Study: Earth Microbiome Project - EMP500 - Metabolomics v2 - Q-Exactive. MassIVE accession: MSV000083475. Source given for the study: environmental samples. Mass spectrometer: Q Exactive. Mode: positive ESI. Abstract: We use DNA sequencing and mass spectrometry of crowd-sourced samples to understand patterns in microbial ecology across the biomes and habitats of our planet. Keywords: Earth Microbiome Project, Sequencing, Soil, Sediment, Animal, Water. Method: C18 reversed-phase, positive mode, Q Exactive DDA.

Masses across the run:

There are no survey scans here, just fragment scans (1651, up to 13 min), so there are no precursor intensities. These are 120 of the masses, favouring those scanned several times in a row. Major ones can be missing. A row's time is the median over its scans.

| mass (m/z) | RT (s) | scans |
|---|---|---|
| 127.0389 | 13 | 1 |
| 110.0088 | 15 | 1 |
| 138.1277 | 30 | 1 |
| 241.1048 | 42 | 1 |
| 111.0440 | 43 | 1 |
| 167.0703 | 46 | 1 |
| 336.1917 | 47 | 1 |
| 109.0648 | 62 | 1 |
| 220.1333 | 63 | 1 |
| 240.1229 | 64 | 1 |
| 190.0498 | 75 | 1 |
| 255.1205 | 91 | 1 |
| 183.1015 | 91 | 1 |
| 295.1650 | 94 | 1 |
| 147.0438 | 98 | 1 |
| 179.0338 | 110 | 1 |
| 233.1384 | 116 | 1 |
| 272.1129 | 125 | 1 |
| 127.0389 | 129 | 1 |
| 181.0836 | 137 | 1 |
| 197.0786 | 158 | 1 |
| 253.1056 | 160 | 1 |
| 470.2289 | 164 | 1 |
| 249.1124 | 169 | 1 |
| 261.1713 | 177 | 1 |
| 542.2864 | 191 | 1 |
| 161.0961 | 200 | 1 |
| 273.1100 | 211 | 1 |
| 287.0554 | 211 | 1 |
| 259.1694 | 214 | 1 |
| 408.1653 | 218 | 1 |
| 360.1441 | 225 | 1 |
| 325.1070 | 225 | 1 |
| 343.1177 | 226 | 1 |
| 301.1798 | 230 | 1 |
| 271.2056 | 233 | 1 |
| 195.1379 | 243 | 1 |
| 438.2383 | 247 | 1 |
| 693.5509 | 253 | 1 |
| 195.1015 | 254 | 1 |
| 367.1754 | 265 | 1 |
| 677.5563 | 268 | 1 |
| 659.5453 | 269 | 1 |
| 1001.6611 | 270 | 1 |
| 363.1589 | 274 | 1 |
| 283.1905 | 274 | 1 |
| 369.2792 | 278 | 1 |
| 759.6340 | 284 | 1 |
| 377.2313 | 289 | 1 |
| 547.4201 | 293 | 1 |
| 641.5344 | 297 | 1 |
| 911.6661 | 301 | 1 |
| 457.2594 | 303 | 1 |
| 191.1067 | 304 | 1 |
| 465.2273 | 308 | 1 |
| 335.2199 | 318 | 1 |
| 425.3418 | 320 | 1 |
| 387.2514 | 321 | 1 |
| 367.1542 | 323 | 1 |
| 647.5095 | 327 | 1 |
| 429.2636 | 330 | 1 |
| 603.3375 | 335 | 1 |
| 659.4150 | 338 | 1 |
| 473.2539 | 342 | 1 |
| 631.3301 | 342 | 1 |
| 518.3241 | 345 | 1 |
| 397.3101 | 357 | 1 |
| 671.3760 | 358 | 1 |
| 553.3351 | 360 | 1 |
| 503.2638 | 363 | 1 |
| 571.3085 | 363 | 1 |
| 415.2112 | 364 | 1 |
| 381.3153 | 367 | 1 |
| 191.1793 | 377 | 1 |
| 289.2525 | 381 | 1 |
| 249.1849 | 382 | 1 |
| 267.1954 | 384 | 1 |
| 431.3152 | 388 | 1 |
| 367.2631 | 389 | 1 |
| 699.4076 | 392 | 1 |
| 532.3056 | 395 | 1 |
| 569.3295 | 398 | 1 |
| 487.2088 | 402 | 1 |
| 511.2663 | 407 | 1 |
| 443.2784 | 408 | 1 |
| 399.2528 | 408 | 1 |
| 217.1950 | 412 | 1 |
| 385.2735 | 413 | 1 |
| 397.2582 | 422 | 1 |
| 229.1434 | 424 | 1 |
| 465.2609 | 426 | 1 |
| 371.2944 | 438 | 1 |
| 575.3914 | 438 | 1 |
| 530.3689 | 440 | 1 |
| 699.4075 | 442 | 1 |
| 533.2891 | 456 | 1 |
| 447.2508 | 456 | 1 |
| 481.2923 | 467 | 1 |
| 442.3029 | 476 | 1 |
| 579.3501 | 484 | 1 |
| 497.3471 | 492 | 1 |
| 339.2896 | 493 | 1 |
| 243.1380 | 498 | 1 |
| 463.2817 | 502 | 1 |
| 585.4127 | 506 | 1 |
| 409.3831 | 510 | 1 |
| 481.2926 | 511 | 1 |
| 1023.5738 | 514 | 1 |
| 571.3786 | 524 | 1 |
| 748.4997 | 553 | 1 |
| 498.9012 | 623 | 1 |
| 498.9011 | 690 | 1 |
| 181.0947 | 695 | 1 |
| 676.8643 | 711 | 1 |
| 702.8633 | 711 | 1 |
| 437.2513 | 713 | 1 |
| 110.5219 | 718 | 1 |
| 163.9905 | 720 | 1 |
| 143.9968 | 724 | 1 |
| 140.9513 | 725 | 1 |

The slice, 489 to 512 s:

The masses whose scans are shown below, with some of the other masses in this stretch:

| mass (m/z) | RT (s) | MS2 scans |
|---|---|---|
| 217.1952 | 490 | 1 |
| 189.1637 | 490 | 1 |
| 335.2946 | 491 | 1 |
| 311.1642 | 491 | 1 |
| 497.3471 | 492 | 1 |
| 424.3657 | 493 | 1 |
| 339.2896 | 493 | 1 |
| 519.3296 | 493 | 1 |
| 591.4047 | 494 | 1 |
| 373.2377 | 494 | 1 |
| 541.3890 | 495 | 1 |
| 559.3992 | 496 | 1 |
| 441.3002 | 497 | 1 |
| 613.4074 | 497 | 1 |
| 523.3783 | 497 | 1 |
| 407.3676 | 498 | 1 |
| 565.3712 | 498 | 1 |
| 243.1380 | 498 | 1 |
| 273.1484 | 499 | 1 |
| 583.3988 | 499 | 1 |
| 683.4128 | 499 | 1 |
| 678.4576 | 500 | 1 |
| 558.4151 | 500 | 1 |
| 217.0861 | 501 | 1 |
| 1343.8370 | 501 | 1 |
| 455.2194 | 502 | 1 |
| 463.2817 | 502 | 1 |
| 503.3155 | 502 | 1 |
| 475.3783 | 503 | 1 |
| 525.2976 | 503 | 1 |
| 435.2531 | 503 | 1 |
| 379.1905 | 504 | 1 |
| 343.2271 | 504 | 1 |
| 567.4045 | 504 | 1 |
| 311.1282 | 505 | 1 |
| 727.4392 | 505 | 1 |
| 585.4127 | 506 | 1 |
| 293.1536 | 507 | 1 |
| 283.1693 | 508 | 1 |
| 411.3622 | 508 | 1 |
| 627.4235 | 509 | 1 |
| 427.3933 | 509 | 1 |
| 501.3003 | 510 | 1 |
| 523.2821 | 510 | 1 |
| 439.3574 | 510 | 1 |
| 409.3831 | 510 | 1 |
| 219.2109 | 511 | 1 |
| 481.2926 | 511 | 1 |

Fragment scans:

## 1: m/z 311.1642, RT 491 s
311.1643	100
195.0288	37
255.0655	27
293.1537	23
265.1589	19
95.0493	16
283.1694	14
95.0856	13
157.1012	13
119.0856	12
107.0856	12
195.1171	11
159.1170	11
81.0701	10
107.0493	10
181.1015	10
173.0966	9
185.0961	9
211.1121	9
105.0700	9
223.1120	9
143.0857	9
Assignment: Ion formula C20H23O3+; adduct and structure open.
Annotated peaks: m/z 81.0701 C6H9+; m/z 95.0493 C6H7O+; m/z 95.0856 C7H11+; m/z 105.0700 C8H9+; m/z 107.0493 C7H7O+; m/z 107.0856 C8H11+; m/z 119.0856 C9H11+; m/z 143.0857 C11H11+; m/z 157.1012 C12H13+; m/z 173.0966 C12H13O+; m/z 181.1015 C14H13+; m/z 185.0961 C13H13O+; m/z 195.1171 C15H15+; m/z 211.1121 C15H15O+; m/z 223.1120 C16H15O+ (loss of C4H8O2); m/z 265.1589 C19H21O+ (loss of CH2O2); m/z 283.1694 C19H23O2+ (loss of CO); m/z 293.1537 C20H21O2+ (loss of H2O); m/z 311.1643 C20H23O3+ (precursor)

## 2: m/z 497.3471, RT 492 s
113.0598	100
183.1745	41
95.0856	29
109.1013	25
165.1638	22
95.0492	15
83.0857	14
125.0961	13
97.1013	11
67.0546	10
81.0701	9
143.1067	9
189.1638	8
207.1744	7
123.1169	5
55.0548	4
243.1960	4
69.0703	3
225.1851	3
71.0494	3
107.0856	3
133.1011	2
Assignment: Ion formula C28H49O7+; adduct and structure open.
Annotated peaks: m/z 67.0546 C5H7+; m/z 81.0701 C6H9+; m/z 83.0857 C6H11+; m/z 95.0492 C6H7O+; m/z 95.0856 C7H11+; m/z 97.1013 C7H13+; m/z 109.1013 C8H13+; m/z 113.0598 C6H9O2+; m/z 123.1169 C9H15+; m/z 125.0961 C8H13O+; m/z 143.1067 C8H15O2+; m/z 165.1638 C12H21+; m/z 183.1745 C12H23O+; m/z 189.1638 C14H21+; m/z 207.1744 C14H23O+

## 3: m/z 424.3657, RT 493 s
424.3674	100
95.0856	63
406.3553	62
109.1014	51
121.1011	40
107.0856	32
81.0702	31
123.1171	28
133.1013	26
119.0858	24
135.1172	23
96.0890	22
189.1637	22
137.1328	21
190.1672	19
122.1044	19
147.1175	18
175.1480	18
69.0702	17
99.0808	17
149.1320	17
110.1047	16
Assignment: Neutral losses: H2O to 406.3553. Low-mass fragments fit 149.1320 C11H17+, 137.1328 C10H17+, 123.1171 C9H15+, 119.0858 C9H11+, 109.1014 C8H13+, 107.0856 C8H11+, 99.0808 C6H11O+, 95.0856 C7H11+, 81.0702 C6H9+, 69.0702 C5H9+. Formula: undetermined. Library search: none.

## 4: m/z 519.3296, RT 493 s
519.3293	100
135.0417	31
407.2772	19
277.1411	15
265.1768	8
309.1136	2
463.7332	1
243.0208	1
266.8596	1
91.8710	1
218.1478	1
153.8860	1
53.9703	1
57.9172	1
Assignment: Best ion formula, uncertain: C28H48NaO7+. Another ion of the same compound would help confirm this.
Annotated peaks: m/z 135.0417 C6H8NaO2+; m/z 265.1768 C14H26NaO3+; m/z 277.1411 C14H22NaO4+; m/z 407.2772 C22H40NaO5+; m/z 519.3293 C28H48NaO7+ (precursor)

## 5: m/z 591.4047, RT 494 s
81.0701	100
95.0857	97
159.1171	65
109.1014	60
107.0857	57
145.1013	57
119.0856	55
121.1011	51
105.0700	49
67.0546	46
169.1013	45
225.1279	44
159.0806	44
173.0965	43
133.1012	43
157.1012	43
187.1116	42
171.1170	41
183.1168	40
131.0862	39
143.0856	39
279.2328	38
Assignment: Best ion formula, uncertain: C38H55O5+.
Annotated peaks: m/z 67.0546 C5H7+; m/z 81.0701 C6H9+; m/z 95.0857 C7H11+; m/z 105.0700 C8H9+; m/z 107.0857 C8H11+; m/z 109.1014 C8H13+; m/z 119.0856 C9H11+; m/z 131.0862 C10H11+; m/z 143.0856 C11H11+; m/z 157.1012 C12H13+; m/z 159.0806 C11H11O+; m/z 169.1013 C13H13+; m/z 171.1170 C13H15+; m/z 173.0965 C12H13O+; m/z 183.1168 C14H15+; m/z 187.1116 C13H15O+; m/z 225.1279 C16H17O+; m/z 279.2328 C18H31O2+

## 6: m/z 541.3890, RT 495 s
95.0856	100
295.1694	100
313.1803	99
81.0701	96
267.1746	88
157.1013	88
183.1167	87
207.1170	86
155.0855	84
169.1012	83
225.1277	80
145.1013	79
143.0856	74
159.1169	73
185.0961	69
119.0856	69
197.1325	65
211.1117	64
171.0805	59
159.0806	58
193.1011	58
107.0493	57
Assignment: Best ion formula, uncertain: C34H53O5+.
Annotated peaks: m/z 81.0701 C6H9+; m/z 95.0856 C7H11+; m/z 107.0493 C7H7O+; m/z 119.0856 C9H11+; m/z 143.0856 C11H11+; m/z 155.0855 C12H11+; m/z 157.1013 C12H13+; m/z 159.0806 C11H11O+; m/z 169.1012 C13H13+; m/z 171.0805 C12H11O+; m/z 183.1167 C14H15+; m/z 185.0961 C13H13O+; m/z 193.1011 C15H13+; m/z 197.1325 C15H17+; m/z 207.1170 C16H15+; m/z 211.1117 C15H15O+; m/z 225.1277 C16H17O+; m/z 267.1746 C19H23O+; m/z 295.1694 C20H23O2+; m/z 313.1803 C20H25O3+

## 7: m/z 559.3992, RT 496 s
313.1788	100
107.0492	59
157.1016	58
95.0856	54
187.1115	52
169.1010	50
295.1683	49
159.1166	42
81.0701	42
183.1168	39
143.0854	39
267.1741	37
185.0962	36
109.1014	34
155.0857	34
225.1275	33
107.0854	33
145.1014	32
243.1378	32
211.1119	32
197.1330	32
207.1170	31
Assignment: Best ion formula, uncertain: C34H55O6+.
Annotated peaks: m/z 81.0701 C6H9+; m/z 95.0856 C7H11+; m/z 107.0492 C7H7O+; m/z 107.0854 C8H11+; m/z 109.1014 C8H13+; m/z 143.0854 C11H11+; m/z 155.0857 C12H11+; m/z 157.1016 C12H13+; m/z 169.1010 C13H13+; m/z 183.1168 C14H15+; m/z 185.0962 C13H13O+; m/z 187.1115 C13H15O+; m/z 197.1330 C15H17+; m/z 207.1170 C16H15+; m/z 211.1119 C15H15O+; m/z 225.1275 C16H17O+; m/z 243.1378 C16H19O2+; m/z 267.1741 C19H23O+; m/z 295.1683 C20H23O2+; m/z 313.1788 C20H25O3+

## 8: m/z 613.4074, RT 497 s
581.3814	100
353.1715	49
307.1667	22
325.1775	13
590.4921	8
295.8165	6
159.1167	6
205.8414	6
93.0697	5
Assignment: Neutral losses: CH4O to 581.3814. Formula candidates: C30H62O10P+, score 0.55; C35H58NaO7+, score 0.22. If right, neutral C30H61O10P, [M+H]+. Assuming C30H62O10P+: peaks explained: 581.3814 C29H58O9P+, 353.1715 C15H30O7P+, 325.1775 C14H30O6P+, 307.1667 C14H28O5P+, 93.0697 C7H9+. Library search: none.

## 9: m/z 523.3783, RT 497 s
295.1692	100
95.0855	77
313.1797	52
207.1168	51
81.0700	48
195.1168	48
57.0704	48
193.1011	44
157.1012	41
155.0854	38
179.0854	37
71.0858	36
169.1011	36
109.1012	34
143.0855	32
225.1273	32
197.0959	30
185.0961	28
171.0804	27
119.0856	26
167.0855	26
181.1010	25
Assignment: Best ion formula, uncertain: C34H51O4+.
Annotated peaks: m/z 57.0704 C4H9+; m/z 71.0858 C5H11+; m/z 81.0700 C6H9+; m/z 95.0855 C7H11+; m/z 109.1012 C8H13+; m/z 119.0856 C9H11+; m/z 143.0855 C11H11+; m/z 155.0854 C12H11+; m/z 157.1012 C12H13+; m/z 167.0855 C13H11+; m/z 169.1011 C13H13+; m/z 171.0804 C12H11O+; m/z 179.0854 C14H11+; m/z 181.1010 C14H13+; m/z 185.0961 C13H13O+; m/z 193.1011 C15H13+; m/z 195.1168 C15H15+; m/z 197.0959 C14H13O+; m/z 207.1168 C16H15+; m/z 225.1273 C16H17O+; m/z 295.1692 C20H23O2+; m/z 313.1797 C20H25O3+

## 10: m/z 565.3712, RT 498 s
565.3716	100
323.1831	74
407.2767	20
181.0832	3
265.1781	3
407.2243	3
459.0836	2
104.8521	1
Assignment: C30H54NaO8+; most likely C30H54O8 as [M+Na]+. No structure assigned.
Annotated peaks: m/z 181.0832 C8H14NaO3+; m/z 265.1781 C14H26NaO3+; m/z 323.1831 C16H28NaO5+; m/z 407.2767 C22H40NaO5+; m/z 565.3716 C30H54NaO8+ (precursor)

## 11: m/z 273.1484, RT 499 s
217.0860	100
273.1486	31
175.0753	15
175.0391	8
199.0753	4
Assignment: Ion formula C17H21O3+; adduct and structure open.
Annotated peaks: m/z 175.0391 C10H7O3+ (loss of C7H14); m/z 175.0753 C11H11O2+ (loss of C6H10O); m/z 217.0860 C13H13O3+ (loss of C4H8); m/z 273.1486 C17H21O3+ (precursor)

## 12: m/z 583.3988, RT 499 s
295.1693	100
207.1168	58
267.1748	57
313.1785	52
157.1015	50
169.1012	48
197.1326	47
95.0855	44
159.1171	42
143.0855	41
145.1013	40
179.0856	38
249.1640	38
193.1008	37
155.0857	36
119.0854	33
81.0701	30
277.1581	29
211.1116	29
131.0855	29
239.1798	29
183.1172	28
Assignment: Best ion formula, uncertain: C36H55O6+.
Annotated peaks: m/z 81.0701 C6H9+; m/z 95.0855 C7H11+; m/z 119.0854 C9H11+; m/z 131.0855 C10H11+; m/z 143.0855 C11H11+; m/z 155.0857 C12H11+; m/z 157.1015 C12H13+; m/z 169.1012 C13H13+; m/z 179.0856 C14H11+; m/z 183.1172 C14H15+; m/z 193.1008 C15H13+; m/z 197.1326 C15H17+; m/z 207.1168 C16H15+; m/z 211.1116 C15H15O+; m/z 239.1798 C18H23+; m/z 249.1640 C19H21+; m/z 267.1748 C19H23O+; m/z 277.1581 C20H21O+; m/z 295.1693 C20H23O2+

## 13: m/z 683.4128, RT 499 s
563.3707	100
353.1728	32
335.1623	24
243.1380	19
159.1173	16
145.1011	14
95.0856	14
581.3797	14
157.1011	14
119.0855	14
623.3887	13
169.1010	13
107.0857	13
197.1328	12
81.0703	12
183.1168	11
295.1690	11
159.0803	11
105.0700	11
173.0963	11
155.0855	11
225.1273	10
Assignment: Low-mass fragments fit 169.1010 C13H13+, 157.1011 C12H13+, 155.0855 C12H11+, 119.0855 C9H11+, 107.0857 C8H11+, 105.0700 C8H9+, 95.0856 C7H11+, 81.0703 C6H9+. Formula candidates: C33H64O12P+, score 0.48; C38H60NaO9+, score 0.19. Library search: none.

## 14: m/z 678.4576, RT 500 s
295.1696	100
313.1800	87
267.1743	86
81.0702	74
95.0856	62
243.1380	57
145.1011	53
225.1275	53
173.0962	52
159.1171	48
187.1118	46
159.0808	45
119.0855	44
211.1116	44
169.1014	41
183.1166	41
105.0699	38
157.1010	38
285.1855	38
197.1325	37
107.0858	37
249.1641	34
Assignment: Best ion formula, uncertain: C38H64NO9+.
Annotated peaks: m/z 81.0702 C6H9+; m/z 95.0856 C7H11+; m/z 105.0699 C8H9+; m/z 107.0858 C8H11+; m/z 119.0855 C9H11+; m/z 157.1010 C12H13+; m/z 159.0808 C11H11O+; m/z 169.1014 C13H13+; m/z 173.0962 C12H13O+; m/z 183.1166 C14H15+; m/z 187.1118 C13H15O+; m/z 197.1325 C15H17+; m/z 211.1116 C15H15O+; m/z 225.1275 C16H17O+; m/z 243.1380 C16H19O2+; m/z 249.1641 C19H21+; m/z 267.1743 C19H23O+; m/z 285.1855 C19H25O2+; m/z 295.1696 C20H23O2+; m/z 313.1800 C20H25O3+

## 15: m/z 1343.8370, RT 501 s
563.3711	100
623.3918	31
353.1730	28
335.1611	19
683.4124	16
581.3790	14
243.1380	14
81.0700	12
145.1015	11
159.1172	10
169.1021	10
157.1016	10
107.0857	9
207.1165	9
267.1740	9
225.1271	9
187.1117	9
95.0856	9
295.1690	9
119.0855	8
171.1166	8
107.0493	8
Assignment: Low-mass fragments fit 171.1166 C13H15+, 157.1016 C12H13+, 119.0855 C9H11+, 107.0857 C8H11+, 107.0493 C7H7O+, 95.0856 C7H11+, 81.0700 C6H9+. Formula: undetermined. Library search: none.

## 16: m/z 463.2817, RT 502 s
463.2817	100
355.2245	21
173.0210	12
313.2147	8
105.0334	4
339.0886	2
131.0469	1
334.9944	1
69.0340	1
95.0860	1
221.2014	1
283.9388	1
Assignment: Best ion formula, uncertain: C28H40NaO4+. Class: Prenol lipids.
Possible structures for C28H40O4 [M+Na]+ (probability): Jiangxienone, CC(C)C(C)C=CC(C)C1CCC2C(=CC(=O)OC3(C)CCC=CC3=O)C(=O)CCC21C (46%); none of these (54%)
Annotated peaks: m/z 69.0340 C4H5O+; m/z 105.0334 C7H5O+; m/z 131.0469 C7H8NaO+; m/z 173.0210 C8H6NaO3+; m/z 313.2147 C19H30NaO2+; m/z 355.2245 C21H32NaO3+; m/z 463.2817 C28H40NaO4+ (precursor)

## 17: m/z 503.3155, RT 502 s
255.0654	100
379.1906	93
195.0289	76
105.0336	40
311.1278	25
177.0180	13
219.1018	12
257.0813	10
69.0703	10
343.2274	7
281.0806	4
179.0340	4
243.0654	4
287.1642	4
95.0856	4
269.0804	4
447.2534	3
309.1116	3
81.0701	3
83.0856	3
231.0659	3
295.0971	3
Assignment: Best ion formula, uncertain: C33H43O4+.
Annotated peaks: m/z 69.0703 C5H9+; m/z 105.0336 C7H5O+; m/z 177.0180 C9H5O4+; m/z 179.0340 C9H7O4+; m/z 219.1018 C13H15O3+; m/z 255.0654 C15H11O4+; m/z 257.0813 C15H13O4+; m/z 281.0806 C17H13O4+; m/z 311.1278 C19H19O4+; m/z 343.2274 C22H31O3+; m/z 379.1906 C24H27O4+

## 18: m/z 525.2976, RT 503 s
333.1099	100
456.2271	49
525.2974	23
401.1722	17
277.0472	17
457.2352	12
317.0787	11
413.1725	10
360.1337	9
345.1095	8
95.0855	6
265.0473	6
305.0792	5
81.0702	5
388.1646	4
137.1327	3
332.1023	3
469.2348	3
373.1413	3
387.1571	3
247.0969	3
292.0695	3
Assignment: C33H42NaO4+; most likely C33H42O4 as [M+Na]+. No structure assigned.
Possible structures for C33H42O4 [M+Na]+ (probability): Nemorosone, CC(C)=CCC1=C(O)C2(CC=C(C)C)CC(CC=C(C)C)C(C)(C)C(C(=O)c3ccccc3)(C1=O)C2=O (7%); 7-epiclusianone, CC(C)=CCC1CC2(CC=C(C)C)C(=O)C(C(=O)c3ccccc3)=C(O)C(CC=C(C)C)(C2=O)C1(C)C (4%); none of these (89%)
Annotated peaks: m/z 81.0702 C6H9+; m/z 95.0855 C7H11+; m/z 265.0473 C14H10NaO4+; m/z 277.0472 C15H10NaO4+; m/z 305.0792 C17H14NaO4+; m/z 317.0787 C18H14NaO4+; m/z 333.1099 C19H18NaO4+; m/z 345.1095 C20H18NaO4+; m/z 401.1722 C24H26NaO4+; m/z 413.1725 C25H26NaO4+; m/z 456.2271 C28H33NaO4+•; m/z 457.2352 C28H34NaO4+ (loss of C5H8); m/z 525.2974 C33H42NaO4+ (precursor)

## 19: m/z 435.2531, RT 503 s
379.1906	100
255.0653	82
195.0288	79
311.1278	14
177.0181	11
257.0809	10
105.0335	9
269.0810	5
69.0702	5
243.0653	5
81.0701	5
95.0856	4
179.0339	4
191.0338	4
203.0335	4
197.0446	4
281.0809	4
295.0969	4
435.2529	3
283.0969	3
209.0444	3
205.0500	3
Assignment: Best ion formula, uncertain: C28H35O4+.
Annotated peaks: m/z 69.0702 C5H9+; m/z 81.0701 C6H9+; m/z 95.0856 C7H11+; m/z 105.0335 C7H5O+; m/z 177.0181 C9H5O4+; m/z 179.0339 C9H7O4+; m/z 191.0338 C10H7O4+; m/z 243.0653 C14H11O4+; m/z 255.0653 C15H11O4+; m/z 257.0809 C15H13O4+; m/z 269.0810 C16H13O4+; m/z 311.1278 C19H19O4+; m/z 379.1906 C24H27O4+ (loss of C4H8); m/z 435.2529 C28H35O4+ (precursor)

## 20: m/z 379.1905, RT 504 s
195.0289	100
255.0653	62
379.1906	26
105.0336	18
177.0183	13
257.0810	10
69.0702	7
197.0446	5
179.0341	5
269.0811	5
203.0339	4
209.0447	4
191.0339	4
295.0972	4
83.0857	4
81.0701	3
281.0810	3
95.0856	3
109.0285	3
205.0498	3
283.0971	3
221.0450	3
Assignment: Best ion formula, uncertain: C24H27O4+.

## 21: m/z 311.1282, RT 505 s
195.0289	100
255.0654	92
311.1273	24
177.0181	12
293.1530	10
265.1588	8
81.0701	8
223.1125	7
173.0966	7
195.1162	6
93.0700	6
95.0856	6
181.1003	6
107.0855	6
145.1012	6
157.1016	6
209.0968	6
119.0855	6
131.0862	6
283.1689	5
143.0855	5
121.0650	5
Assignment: Neutral losses: C4H8 to 255.0654. Low-mass fragments fit 157.1016 C12H13+, 143.0855 C11H11+, 119.0855 C9H11+, 107.0855 C8H11+, 95.0856 C7H11+, 93.0700 C7H9+, 81.0701 C6H9+. Formula: undetermined. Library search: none.

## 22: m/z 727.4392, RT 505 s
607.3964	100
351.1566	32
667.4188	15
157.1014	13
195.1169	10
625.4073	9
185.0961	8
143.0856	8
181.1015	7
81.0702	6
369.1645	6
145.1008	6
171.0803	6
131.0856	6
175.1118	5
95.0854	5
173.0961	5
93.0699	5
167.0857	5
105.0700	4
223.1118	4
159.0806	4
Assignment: Tentatively C=CC(=CCC1(C)C(C)C(O)C(OC(=O)CCCCCCCCCCCCCCC)C23C(=CC(O)CC12)C(OC(C)=O)OC3OC(C)=O)CO or a related isomer (C40H64O10, [M+Na]+).
Possible structures for C40H64O10 [M+Na]+ (probability): C=CC(=CCC1(C)C(C)C(O)C(OC(=O)CCCCCCCCCCCCCCC)C23C(=CC(O)CC12)C(OC(C)=O)OC3OC(C)=O)CO (17%); C=CC(=CCC1(C)C(C)C(OC(=O)CCCCCCCCCCCCCCC)C(O)C23C(=CC(O)CC12)C(OC(C)=O)OC3OC(C)=O)CO (16%); none of these (67%)
Annotated peaks: m/z 81.0702 C6H9+; m/z 93.0699 C7H9+; m/z 95.0854 C7H11+; m/z 105.0700 C8H9+; m/z 131.0856 C10H11+; m/z 143.0856 C11H11+; m/z 157.1014 C12H13+; m/z 159.0806 C11H11O+; m/z 167.0857 C13H11+; m/z 171.0803 C12H11O+; m/z 173.0961 C12H13O+; m/z 175.1118 C12H15O+; m/z 181.1015 C14H13+; m/z 185.0961 C13H13O+; m/z 195.1169 C15H15+; m/z 223.1118 C16H15O+; m/z 351.1566 C20H24NaO4+; m/z 369.1645 C29H21+; m/z 607.3964 C36H56NaO6+; m/z 625.4073 C36H58NaO7+; m/z 667.4188 C38H60NaO8+ (loss of C2H4O2)

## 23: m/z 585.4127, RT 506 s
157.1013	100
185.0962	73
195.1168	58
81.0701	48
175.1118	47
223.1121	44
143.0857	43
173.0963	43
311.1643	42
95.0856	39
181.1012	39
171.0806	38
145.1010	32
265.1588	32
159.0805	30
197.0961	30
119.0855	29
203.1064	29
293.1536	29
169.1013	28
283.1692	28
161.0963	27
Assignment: Best ion formula, uncertain: C36H57O6+. Another ion of the same compound would help confirm this.
Annotated peaks: m/z 81.0701 C6H9+; m/z 95.0856 C7H11+; m/z 119.0855 C9H11+; m/z 143.0857 C11H11+; m/z 157.1013 C12H13+; m/z 159.0805 C11H11O+; m/z 161.0963 C11H13O+; m/z 169.1013 C13H13+; m/z 171.0806 C12H11O+; m/z 173.0963 C12H13O+; m/z 175.1118 C12H15O+; m/z 181.1012 C14H13+; m/z 185.0962 C13H13O+; m/z 195.1168 C15H15+; m/z 197.0961 C14H13O+; m/z 203.1064 C13H15O2+; m/z 223.1121 C16H15O+; m/z 265.1588 C19H21O+; m/z 283.1692 C19H23O2+; m/z 293.1536 C20H21O2+; m/z 311.1643 C20H23O3+

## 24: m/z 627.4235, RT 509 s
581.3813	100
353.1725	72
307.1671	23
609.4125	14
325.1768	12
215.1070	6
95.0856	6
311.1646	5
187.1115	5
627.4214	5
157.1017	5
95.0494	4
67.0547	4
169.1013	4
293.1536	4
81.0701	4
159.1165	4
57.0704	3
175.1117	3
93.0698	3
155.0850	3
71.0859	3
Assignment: Best ion formula, uncertain: C36H60NaO7+.
Annotated peaks: m/z 67.0547 C5H7+; m/z 95.0494 C6H7O+; m/z 95.0856 C7H11+; m/z 157.1017 C12H13+; m/z 169.1013 C13H13+; m/z 187.1115 C13H15O+; m/z 215.1070 C14H15O2+; m/z 307.1671 C19H24NaO2+; m/z 311.1646 C20H23O3+; m/z 325.1768 C19H26NaO3+; m/z 353.1725 C20H26NaO4+; m/z 581.3813 C34H54NaO6+ (loss of C2H6O); m/z 609.4125 C36H58NaO6+ (loss of H2O); m/z 627.4214 C36H60NaO7+ (precursor)

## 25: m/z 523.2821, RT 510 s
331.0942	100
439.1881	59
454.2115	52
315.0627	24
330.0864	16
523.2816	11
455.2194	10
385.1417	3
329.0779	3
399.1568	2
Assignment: C33H40NaO4+; most likely C33H40O4 as [M+Na]+. No structure assigned.
Possible structures for C33H40O4 [M+Na]+ (probability): CC(C)=CCC1CC2(CC=C(C)C)C(=O)C3=C(OC(C)(C)C=C3)C(C(=O)c3ccccc3)(C2=O)C1(C)C (9%); CC(C)=CCCC(C)=CCC1(CC=C(C)C)C(O)=C(C(=O)c2ccccc2)C(=O)C2=C1OC(C)(C)C=C2 (in silico) (7%); C=C(C)C1CC23CC(CC=C(C)C)C(C)(C)C(CC=C(C)C)(C(=O)C(C(=O)c4ccccc4)=C2O1)C3=O (4%); CC(C)=CCC1CC2(CC=C(C)C)C(=O)c3c(oc4ccccc4c3=O)C(CC=C(C)C)(C2=O)C1(C)C (in silico) (3%); none of these (77%)
Annotated peaks: m/z 315.0627 C18H12NaO4+; m/z 330.0864 C19H15NaO4+•; m/z 331.0942 C19H16NaO4+; m/z 439.1881 C27H28NaO4+ (loss of C6H12); m/z 454.2115 C28H31NaO4+•; m/z 455.2194 C28H32NaO4+ (loss of C5H8); m/z 523.2816 C33H40NaO4+ (precursor)

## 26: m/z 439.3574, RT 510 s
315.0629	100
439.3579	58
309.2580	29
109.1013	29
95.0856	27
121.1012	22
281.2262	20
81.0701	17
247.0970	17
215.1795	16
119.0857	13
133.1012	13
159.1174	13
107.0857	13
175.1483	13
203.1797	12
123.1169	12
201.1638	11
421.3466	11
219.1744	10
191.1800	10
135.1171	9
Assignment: Ion formula C30H47O2+; adduct and structure open.
Annotated peaks: m/z 81.0701 C6H9+; m/z 95.0856 C7H11+; m/z 107.0857 C8H11+; m/z 109.1013 C8H13+; m/z 119.0857 C9H11+; m/z 123.1169 C9H15+; m/z 175.1483 C13H19+; m/z 191.1800 C14H23+; m/z 201.1638 C15H21+; m/z 203.1797 C15H23+; m/z 215.1795 C16H23+; m/z 219.1744 C15H23O+; m/z 281.2262 C21H29+; m/z 309.2580 C23H33+; m/z 421.3466 C30H45O+ (loss of H2O); m/z 439.3579 C30H47O2+ (precursor)

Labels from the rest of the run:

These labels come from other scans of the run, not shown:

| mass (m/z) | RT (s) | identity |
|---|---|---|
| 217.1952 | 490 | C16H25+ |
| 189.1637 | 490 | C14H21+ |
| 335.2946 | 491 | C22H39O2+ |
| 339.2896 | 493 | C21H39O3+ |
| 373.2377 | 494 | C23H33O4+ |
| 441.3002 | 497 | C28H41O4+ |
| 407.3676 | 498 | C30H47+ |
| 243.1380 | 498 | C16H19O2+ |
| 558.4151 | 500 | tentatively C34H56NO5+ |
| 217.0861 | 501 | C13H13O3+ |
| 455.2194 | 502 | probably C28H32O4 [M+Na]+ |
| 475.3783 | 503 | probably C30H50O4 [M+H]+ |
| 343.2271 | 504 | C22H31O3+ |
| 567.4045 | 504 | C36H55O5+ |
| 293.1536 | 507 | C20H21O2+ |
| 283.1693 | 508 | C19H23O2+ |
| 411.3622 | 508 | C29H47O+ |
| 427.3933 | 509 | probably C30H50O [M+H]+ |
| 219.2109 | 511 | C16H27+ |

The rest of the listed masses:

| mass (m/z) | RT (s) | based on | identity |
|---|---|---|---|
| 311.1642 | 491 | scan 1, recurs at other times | C20H23O3+ (perhaps background, or a peak's tail) |
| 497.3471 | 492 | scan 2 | C28H49O7+ |
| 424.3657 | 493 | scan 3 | not assigned |
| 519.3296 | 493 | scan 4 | tentatively C28H48NaO7+ |
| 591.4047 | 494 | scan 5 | tentatively C38H55O5+ |
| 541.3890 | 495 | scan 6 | tentatively C34H53O5+ |
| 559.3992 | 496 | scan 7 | tentatively C34H55O6+ |
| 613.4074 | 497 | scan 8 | not assigned |
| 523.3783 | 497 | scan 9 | tentatively C34H51O4+ |
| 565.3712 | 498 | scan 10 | probably C30H54O8 [M+Na]+ |
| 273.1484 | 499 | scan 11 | C17H21O3+ |
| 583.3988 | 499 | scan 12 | tentatively C36H55O6+ |
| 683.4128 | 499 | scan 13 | not assigned |
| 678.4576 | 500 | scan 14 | tentatively C38H64NO9+ |
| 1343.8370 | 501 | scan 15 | not assigned |
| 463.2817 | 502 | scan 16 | tentatively C28H40NaO4+ |
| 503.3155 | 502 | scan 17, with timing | probably [M+H]+ of the molecule that gives 525.2976 (C33H42O4) |
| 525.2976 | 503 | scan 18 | probably C33H42O4 [M+Na]+ |
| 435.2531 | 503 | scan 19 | tentatively C28H35O4+ |
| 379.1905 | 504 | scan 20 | tentatively C24H27O4+ |
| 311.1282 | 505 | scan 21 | not assigned |
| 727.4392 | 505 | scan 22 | tentatively C=CC(=CCC1(C)C(C)C(O)C(OC(=O)CCCCCCCCCCCCCCC)C23C(=CC(O)CC12)C(OC(C)=O)OC3OC(C)=O)CO or an isomer, C40H64O10 [M+Na]+ |
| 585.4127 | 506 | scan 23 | tentatively C36H57O6+ |
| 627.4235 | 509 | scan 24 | tentatively C36H60NaO7+ |
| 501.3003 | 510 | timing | probably [M+H]+ of the molecule that gives 523.2821 (C33H40O4) |
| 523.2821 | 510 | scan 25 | probably C33H40O4 [M+Na]+ |
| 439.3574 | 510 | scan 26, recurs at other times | C30H47O2+ (perhaps background, or a peak's tail) |
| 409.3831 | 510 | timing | probably [M+H-H2O]+ of the molecule that gives 427.3933 (C30H50O) |
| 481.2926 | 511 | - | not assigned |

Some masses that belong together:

- At 503 s, 2 masses probably come from one molecule, C33H42O4: 525.2976 [M+Na]+ and 503.3155 [M+H]+.
- At 509 s, 2 masses probably come from one molecule, C30H50O: 427.3933 [M+H]+ and 409.3831 [M+H-H2O]+.
- At 510 s, 2 masses probably come from one molecule, C33H40O4: 523.2821 [M+Na]+ and 501.3003 [M+H]+.